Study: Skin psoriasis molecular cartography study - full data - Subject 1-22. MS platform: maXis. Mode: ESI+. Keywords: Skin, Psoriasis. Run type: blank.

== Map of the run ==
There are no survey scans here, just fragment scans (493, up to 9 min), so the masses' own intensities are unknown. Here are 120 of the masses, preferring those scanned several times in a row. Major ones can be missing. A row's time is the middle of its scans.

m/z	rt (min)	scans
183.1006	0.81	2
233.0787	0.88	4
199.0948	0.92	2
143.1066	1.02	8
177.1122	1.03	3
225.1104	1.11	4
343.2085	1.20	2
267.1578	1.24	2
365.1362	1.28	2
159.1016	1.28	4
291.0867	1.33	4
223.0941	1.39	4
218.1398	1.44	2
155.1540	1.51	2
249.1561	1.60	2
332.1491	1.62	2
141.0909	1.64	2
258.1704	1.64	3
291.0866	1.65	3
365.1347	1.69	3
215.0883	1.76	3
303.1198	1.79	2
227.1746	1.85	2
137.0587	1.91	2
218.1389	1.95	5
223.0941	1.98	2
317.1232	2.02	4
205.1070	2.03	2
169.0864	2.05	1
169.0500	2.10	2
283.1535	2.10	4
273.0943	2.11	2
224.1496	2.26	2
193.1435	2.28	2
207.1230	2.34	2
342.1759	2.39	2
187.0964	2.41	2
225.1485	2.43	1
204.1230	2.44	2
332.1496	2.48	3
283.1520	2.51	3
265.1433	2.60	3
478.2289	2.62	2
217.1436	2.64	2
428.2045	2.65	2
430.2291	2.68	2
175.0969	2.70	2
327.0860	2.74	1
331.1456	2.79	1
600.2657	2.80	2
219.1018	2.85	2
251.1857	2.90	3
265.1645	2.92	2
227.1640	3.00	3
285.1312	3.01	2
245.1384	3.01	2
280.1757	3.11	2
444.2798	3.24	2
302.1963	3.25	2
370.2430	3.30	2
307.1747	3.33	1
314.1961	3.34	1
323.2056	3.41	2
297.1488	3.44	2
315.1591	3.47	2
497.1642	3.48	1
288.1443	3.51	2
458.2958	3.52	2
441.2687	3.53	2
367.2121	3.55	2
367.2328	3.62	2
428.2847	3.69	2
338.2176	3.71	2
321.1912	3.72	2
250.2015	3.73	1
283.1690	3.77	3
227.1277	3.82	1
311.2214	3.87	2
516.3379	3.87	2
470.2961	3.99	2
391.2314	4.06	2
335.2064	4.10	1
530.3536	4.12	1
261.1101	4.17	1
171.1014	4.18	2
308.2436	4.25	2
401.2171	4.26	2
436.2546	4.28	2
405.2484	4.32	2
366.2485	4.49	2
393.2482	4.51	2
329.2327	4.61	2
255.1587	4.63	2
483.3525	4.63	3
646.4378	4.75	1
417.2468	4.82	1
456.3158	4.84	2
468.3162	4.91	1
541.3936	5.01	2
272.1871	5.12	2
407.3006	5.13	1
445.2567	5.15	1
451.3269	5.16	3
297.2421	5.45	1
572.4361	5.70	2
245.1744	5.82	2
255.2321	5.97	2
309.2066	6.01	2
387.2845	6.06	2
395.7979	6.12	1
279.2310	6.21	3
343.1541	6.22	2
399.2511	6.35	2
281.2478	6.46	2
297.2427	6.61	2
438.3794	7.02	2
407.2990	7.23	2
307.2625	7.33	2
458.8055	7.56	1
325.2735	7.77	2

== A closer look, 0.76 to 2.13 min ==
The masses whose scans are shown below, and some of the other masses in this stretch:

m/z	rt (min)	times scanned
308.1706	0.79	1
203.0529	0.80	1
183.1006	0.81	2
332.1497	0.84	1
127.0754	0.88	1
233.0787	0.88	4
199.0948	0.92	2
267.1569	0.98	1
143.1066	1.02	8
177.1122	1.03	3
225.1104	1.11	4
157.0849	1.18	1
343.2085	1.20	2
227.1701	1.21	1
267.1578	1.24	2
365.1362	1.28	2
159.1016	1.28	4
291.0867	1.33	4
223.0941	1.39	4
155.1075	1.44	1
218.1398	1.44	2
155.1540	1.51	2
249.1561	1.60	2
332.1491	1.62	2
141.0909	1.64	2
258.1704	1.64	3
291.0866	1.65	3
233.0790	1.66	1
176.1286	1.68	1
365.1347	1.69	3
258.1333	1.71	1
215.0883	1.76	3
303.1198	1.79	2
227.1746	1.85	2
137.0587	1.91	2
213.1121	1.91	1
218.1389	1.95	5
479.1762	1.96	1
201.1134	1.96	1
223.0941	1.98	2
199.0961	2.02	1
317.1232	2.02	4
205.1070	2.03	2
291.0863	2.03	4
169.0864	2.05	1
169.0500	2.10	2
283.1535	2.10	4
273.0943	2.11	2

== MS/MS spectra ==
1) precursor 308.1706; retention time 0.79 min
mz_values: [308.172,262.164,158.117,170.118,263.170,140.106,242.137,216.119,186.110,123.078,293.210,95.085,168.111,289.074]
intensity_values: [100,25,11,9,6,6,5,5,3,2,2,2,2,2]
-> Likely formula C13H25NO7 ([M+H]+, ion C13H26NO7+). This scan alone may not settle the call. Estimated probability 0.91.
Structure candidates for C13H25NO7 [M+H]+, most likely first:
- O=C(O)CCCCCCC(NCC(O)C(O)CO)C(=O)O (in silico) 0.19
- something else 0.81
Peaks:
- 95.085 C7H11+
- 140.106 C8H14NO+ (C5H12O6 lost)
- 158.117 C8H16NO2+ (C5H10O5 lost)
- 170.118 C9H16NO2+ (C4H10O5 lost)
- 242.137 C12H20NO4+
- 262.164 C12H24NO5+ (CH2O2 lost)
- 308.172 C13H26NO7+ (precursor)

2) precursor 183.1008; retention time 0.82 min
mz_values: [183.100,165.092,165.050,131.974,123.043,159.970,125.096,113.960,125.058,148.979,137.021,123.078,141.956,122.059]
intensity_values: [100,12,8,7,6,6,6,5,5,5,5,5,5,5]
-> Tentative composition C10H15O3+.

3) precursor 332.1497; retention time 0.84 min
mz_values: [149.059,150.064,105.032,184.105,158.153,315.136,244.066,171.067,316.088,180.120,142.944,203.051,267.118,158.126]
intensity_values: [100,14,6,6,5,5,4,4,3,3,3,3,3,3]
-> [M+NH4]+ of C18H18O5, probably Diethylene glycol dibenzoate, O=C(OCCOCCOC(=O)c1ccccc1)c1ccccc1. This scan alone may not settle the call. Estimated probability 0.73.
Structure candidates for C18H18O5 [M+NH4]+, most likely first:
- Diethylene glycol dibenzoate, O=C(OCCOCCOC(=O)c1ccccc1)c1ccccc1 0.73
- something else 0.27
Peaks:
- 105.032 C7H5O+ benzoyl
- 149.059 C9H9O2+ (C9H13NO3 lost)

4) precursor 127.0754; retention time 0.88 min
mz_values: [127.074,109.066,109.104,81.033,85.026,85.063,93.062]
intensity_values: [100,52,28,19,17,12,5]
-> Likely formula C7H10O2 ([M+H]+, ion C7H11O2+). Estimated probability 0.88.
Structure candidates for C7H10O2 [M+H]+, most likely first:
- 3-methylidenehex-5-enoic acid, C=CCC(=C)CC(=O)O 0.12
- 3-hydroxy-5-methylcyclohex-2-en-1-one, CC1CC(=O)C=C(O)C1 0.05
- 2-prop-2-enyloxolan-3-one, C=CCC1OCCC1=O 0.04
- something else 0.79
Peaks:
- 81.033 C5H5O+ (C2H6O lost)
- 109.066 C7H9O+ (H2O lost)
- 127.074 C7H11O2+ (precursor)

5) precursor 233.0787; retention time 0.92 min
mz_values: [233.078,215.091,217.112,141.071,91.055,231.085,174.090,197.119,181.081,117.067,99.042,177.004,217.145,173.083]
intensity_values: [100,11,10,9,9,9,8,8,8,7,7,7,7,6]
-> By mass alone: 91.055 C7H7+. Commonly read as 91.055 (benzyl or tropylium), though other structures fit.

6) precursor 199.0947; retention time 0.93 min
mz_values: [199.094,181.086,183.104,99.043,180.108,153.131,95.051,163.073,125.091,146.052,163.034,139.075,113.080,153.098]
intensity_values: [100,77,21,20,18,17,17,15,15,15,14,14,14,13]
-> Neutral losses: 2 H2O to 163.073, C2H4O2 to 139.075.

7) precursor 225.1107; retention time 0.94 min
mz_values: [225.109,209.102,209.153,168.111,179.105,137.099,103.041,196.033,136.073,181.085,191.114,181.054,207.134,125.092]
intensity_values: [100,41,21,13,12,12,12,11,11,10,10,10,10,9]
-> Neutral losses: CH2O2 to 179.105.

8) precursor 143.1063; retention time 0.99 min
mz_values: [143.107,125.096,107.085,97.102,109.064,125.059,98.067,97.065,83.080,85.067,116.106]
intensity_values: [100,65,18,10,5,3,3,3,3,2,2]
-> Composition C8H15O2+; not identified further. Estimated probability 1.00.
Peaks:
- 97.065 C6H9O+ (C2H6O lost)
- 97.102 C7H13+ (CH2O2 lost)
- 107.085 C8H11+ (2 H2O lost)
- 109.064 C7H9O+
- 125.096 C8H13O+ (H2O lost)
- 143.107 C8H15O2+ (precursor)

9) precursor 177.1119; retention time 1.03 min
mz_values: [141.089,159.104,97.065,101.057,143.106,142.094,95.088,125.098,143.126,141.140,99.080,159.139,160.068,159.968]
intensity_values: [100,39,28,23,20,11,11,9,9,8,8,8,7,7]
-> Likely formula C8H16O4 ([M+H]+, ion C8H17O4+).

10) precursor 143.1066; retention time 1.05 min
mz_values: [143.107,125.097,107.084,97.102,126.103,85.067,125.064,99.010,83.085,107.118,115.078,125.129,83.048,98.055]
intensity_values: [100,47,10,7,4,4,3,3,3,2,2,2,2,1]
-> Likely formula C8H14O2 ([M+H]+, ion C8H15O2+). Estimated probability 0.96.
Structure candidates for C8H14O2 [M+H]+, most likely first:
- gamma-Octanolactone, CCCCC1CCC(=O)O1 0.05
- 3,6-Octanedione, CCC(=O)CCC(=O)CC 0.04
- 6-methylheptane-2,5-dione, CC(=O)CCC(=O)C(C)C 0.04
- 3-methylheptane-2,6-dione, CC(=O)CCC(C)C(C)=O 0.03
- 2,5-Octanedione, CCCC(=O)CCC(C)=O 0.03
- something else 0.81
Peaks:
- 83.085 C6H11+ (C2H4O2 lost)
- 97.102 C7H13+ (CH2O2 lost)
- 107.084 C8H11+ (2 H2O lost)
- 125.097 C8H13O+ (H2O lost)
- 143.107 C8H15O2+ (precursor)

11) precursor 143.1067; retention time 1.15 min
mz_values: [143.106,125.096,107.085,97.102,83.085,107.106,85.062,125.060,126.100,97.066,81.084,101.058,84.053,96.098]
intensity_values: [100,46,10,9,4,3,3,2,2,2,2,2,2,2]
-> Likely formula C8H14O2 ([M+H]+, ion C8H15O2+). This scan alone may not settle the call. Estimated probability 0.74.
Peaks:
- 83.085 C6H11+ (C2H4O2 lost)
- 97.102 C7H13+ (CH2O2 lost)
- 107.085 C8H11+ (2 H2O lost)
- 125.096 C8H13O+ (H2O lost)
- 143.106 C8H15O2+ (precursor)

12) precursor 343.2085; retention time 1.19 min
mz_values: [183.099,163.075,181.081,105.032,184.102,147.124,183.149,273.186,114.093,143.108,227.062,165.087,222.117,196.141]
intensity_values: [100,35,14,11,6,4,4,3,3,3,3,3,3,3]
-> Composition C16H32NaO6+; not identified further. This scan alone may not settle the call. Estimated probability 0.95.
Peaks:
- 163.075 C10H11O2+
- 183.099 C8H16NaO3+ (C8H16O3 lost)

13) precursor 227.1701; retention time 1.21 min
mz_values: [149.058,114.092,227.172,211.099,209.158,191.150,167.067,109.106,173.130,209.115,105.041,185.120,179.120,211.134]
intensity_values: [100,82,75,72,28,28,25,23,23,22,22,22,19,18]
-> No confident match or formula.

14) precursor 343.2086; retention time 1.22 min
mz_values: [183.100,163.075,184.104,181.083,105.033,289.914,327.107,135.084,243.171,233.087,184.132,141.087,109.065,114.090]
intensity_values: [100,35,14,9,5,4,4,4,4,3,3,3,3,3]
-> Composition C16H32NaO6+; not identified further. Estimated probability 0.97.
Peaks:
- 105.033 C7H5O+
- 163.075 C10H11O2+
- 181.083 C8H14NaO3+ (C8H18O3 lost)

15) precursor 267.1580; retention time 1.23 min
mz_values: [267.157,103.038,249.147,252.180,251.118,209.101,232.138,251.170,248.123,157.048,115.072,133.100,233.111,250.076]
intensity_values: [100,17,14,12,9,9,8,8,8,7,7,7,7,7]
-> Tentative composition C15H23O4+.

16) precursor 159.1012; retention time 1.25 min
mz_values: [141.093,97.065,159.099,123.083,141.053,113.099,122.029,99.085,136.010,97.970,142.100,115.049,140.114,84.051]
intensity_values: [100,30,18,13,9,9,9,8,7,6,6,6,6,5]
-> Composition C8H15O3+; not identified further. This scan alone may not settle the call.

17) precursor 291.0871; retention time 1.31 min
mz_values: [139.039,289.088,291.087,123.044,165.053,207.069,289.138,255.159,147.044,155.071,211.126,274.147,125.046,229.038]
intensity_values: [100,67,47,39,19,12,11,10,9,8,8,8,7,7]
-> Composition C15H15O6+; not identified further. Estimated probability 1.00. Likely class: Flavonoids.
Structure candidates for C15H14O6 [M+H]+, most likely first:
- epicatechin, Oc1cc(O)c2c(c1)OC(c1ccc(O)c(O)c1)C(O)C2 0.35
- Robinetinidol, Oc1ccc2c(c1)OC(c1cc(O)c(O)c(O)c1)C(O)C2 0.04
- something else 0.61
Peaks:
- 123.044 C7H7O2+ (C8H8O4 lost)
- 139.039 C7H7O3+ (C8H8O3 lost)
- 147.044 C9H7O2+ (C6H8O4 lost)
- 155.071 C8H11O3+ (C7H4O3 lost)
- 165.053 C9H9O3+ (C6H6O3 lost)
- 291.087 C15H15O6+ (precursor)

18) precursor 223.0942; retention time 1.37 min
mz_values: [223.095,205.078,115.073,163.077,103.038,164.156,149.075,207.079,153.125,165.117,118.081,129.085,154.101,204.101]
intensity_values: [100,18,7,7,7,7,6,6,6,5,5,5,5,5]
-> Tentative composition C10H16NaO4+. This scan alone may not settle the call.

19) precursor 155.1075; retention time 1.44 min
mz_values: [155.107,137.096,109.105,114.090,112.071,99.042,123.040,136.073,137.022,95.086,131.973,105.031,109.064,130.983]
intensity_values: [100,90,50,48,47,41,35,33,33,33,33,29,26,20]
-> Tentative composition C9H15O2+.

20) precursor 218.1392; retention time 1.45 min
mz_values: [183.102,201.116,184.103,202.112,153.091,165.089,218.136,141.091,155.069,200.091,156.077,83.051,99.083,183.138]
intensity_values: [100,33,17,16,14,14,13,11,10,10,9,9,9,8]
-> Composition C10H20NO4+; not identified further. Estimated probability 0.98.
Peaks:
- 141.091 C8H13O2+ (C2H7NO2 lost)
- 153.091 C9H13O2+
- 155.069 C8H11O3+
- 183.102 C10H15O3+ (H2O + NH3 lost)

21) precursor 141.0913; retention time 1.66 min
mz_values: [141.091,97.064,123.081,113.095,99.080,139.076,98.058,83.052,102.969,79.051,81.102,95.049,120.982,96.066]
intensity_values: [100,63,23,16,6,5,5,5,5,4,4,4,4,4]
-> Tentative composition C8H13O2+. Estimated probability 0.87.
Peaks:
- 95.049 C6H7O+ (C2H6O lost)
- 97.064 C6H9O+ (C2H4O lost)
- 99.080 C6H11O+ (C2H2O lost)
- 113.095 C7H13O+ (CO lost)
- 123.081 C8H11O+ (H2O lost)
- 141.091 C8H13O2+ (precursor)

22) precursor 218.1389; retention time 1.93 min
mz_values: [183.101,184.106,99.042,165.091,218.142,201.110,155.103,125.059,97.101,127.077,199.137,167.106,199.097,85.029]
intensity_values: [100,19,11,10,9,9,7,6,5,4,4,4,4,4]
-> Likely formula C10H16O4 ([M+NH4]+, ion C10H20NO4+). This scan alone may not settle the call. Estimated probability 0.92.
Structure candidates for C10H16O4 [M+NH4]+, most likely first:
- 6,9-dioxo-decanoic acid, CC(=O)CCC(=O)CCCCC(=O)O 0.29
- 2-[1-(carboxymethyl)cyclohexyl]acetic acid, O=C(O)CC1(CC(=O)O)CCCCC1 0.04
- something else 0.67
Peaks:
- 97.101 C7H13+ (C3H7NO4 lost)
- 125.059 C7H9O2+
- 165.091 C10H13O2+ (2 H2O + NH3 lost)
- 183.101 C10H15O3+ (H2O + NH3 lost)

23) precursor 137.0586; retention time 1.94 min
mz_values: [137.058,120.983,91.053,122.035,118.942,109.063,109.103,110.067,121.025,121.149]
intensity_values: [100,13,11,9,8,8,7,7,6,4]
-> Tentative composition C8H9O2+. This scan alone may not settle the call.

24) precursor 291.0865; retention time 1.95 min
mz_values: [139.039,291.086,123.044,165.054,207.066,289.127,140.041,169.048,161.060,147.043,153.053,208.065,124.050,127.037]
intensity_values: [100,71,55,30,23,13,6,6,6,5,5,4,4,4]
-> Formula C15H14O6, ion [M+H]+. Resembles epicatechin (Oc1cc(O)c2c(c1)OC(c1ccc(O)c(O)c1)C(O)C2) but not peak for peak; possibly an isomer. The isomer 3`,4,4`,5,7-Pentahydroxyflavan (Oc1cc(O)c2c(c1)OC(c1ccc(O)c(O)c1)CC2O) fits about as well.
Peaks:
- 123.044 C7H7O2+ (C8H8O4 lost)
- 139.039 C7H7O3+ (C8H8O3 lost)
- 147.043 C9H7O2+ (C6H8O4 lost)
- 161.060 C10H9O2+ (C5H6O4 lost)
- 165.054 C9H9O3+ (C6H6O3 lost)
- 207.066 C11H11O4+ (C4H4O2 lost)
- 291.086 C15H15O6+ (precursor)

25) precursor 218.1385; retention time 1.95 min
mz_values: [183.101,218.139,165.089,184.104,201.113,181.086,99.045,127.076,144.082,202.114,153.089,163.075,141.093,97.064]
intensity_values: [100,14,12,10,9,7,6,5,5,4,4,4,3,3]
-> Likely formula C10H16O4 ([M+NH4]+, ion C10H20NO4+). This scan alone may not settle the call. Estimated probability 0.92.
Structure candidates for C10H16O4 [M+NH4]+, most likely first:
- 6,9-dioxo-decanoic acid, CC(=O)CCC(=O)CCCCC(=O)O 0.21
- something else 0.79
Peaks:
- 99.045 C5H7O2+ (C5H13NO2 lost)
- 127.076 C7H11O2+ (C3H9NO2 lost)
- 183.101 C10H15O3+ (H2O + NH3 lost)
- 201.113 C10H17O4+ (NH3 lost)
- 218.139 C10H20NO4+ (precursor)

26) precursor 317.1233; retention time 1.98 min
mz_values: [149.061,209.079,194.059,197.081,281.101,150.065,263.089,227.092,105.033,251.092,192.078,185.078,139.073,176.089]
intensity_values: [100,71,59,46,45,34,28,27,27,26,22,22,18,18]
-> Tentative composition C14H21O8+. Possibly formed in the source.

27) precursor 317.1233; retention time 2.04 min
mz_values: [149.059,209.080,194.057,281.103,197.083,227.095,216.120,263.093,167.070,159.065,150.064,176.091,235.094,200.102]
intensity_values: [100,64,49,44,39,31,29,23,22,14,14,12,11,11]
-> Likely formula C14H20O8 ([M+H]+, ion C14H21O8+). Estimated probability 0.83.
Peaks:
- 149.059 C9H9O2+ (C5H12O6 lost)
- 159.065 C7H11O4+ (C7H10O4 lost)
- 167.070 C9H11O3+ (C5H10O5 lost)
- 194.057 C10H10O4+•
- 209.080 C11H13O4+ (C3H8O4 lost)
- 263.093 C14H15O5+ (3 H2O lost)
- 281.103 C14H17O6+ (2 H2O lost)

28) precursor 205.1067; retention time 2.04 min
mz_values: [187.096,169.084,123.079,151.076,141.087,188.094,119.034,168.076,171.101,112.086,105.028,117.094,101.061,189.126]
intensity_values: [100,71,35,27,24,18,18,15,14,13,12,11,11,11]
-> Composition C9H17O5+; not identified further. This scan alone may not settle the call.

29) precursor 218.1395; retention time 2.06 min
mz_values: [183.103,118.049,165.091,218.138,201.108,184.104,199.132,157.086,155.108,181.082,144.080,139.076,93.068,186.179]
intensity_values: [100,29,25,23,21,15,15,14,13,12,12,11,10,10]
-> Composition C10H20NO4+; not identified further.

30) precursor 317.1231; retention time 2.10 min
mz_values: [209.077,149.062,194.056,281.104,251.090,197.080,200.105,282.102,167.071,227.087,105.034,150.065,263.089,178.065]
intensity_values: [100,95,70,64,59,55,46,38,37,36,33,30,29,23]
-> Tentative composition C14H21O8+. This scan alone may not settle the call.

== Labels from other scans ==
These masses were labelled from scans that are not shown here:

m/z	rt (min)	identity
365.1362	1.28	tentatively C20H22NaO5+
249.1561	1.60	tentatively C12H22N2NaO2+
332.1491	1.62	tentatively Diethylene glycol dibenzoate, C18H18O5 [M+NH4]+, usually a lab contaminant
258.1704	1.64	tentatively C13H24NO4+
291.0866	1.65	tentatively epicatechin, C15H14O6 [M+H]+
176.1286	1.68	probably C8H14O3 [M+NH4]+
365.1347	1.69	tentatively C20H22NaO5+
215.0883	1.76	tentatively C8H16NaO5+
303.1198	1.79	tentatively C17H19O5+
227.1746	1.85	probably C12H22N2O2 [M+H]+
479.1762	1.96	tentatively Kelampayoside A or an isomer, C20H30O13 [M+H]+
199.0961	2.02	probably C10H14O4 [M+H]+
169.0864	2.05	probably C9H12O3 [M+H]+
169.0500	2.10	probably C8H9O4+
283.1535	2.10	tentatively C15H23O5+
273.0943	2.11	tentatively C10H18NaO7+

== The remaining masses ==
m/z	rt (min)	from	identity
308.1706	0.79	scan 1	probably C13H25NO7 [M+H]+
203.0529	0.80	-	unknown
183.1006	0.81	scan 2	tentatively C10H15O3+
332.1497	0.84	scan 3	likely Diethylene glycol dibenzoate, C18H18O5 [M+NH4]+, usually a lab contaminant
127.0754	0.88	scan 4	probably C7H10O2 [M+H]+
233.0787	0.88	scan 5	unknown
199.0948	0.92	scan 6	unknown
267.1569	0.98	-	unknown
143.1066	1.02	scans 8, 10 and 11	probably C8H14O2 [M+H]+
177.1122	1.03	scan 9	probably C8H16O4 [M+H]+
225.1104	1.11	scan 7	unknown
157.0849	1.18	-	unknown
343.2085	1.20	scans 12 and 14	probably C16H32NaO6+
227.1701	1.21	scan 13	unknown
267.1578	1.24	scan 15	tentatively C15H23O4+
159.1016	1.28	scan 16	probably C8H15O3+
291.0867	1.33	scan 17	C15H15O6+
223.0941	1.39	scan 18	tentatively C10H16NaO4+
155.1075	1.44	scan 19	tentatively C9H15O2+
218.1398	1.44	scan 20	C10H20NO4+
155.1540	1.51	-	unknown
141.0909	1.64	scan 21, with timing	probably [M+H-H2O]+ of the molecule that gives 176.1286 (C8H14O3)
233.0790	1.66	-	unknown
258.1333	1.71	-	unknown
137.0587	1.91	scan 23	tentatively C8H9O2+
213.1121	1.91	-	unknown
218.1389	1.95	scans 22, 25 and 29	probably C10H16O4 [M+NH4]+
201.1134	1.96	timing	probably [M+H]+ of the molecule that gives 218.1389 (C10H16O4)
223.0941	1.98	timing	probably [M+Na]+ of the molecule that gives 218.1389 (C10H16O4)
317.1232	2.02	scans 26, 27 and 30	probably C14H20O8 [M+H]+
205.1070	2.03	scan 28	probably C9H17O5+
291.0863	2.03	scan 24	tentatively epicatechin or an isomer, C15H14O6 [M+H]+

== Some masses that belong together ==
- At 1.68 min, 2 masses probably come from one molecule, C8H14O3: 176.1286 [M+NH4]+ and 141.0909 [M+H-H2O]+.
- At 1.95 min, 3 masses probably come from one molecule, C10H16O4: 218.1389 [M+NH4]+, 201.1134 [M+H]+ and 223.0941 [M+Na]+.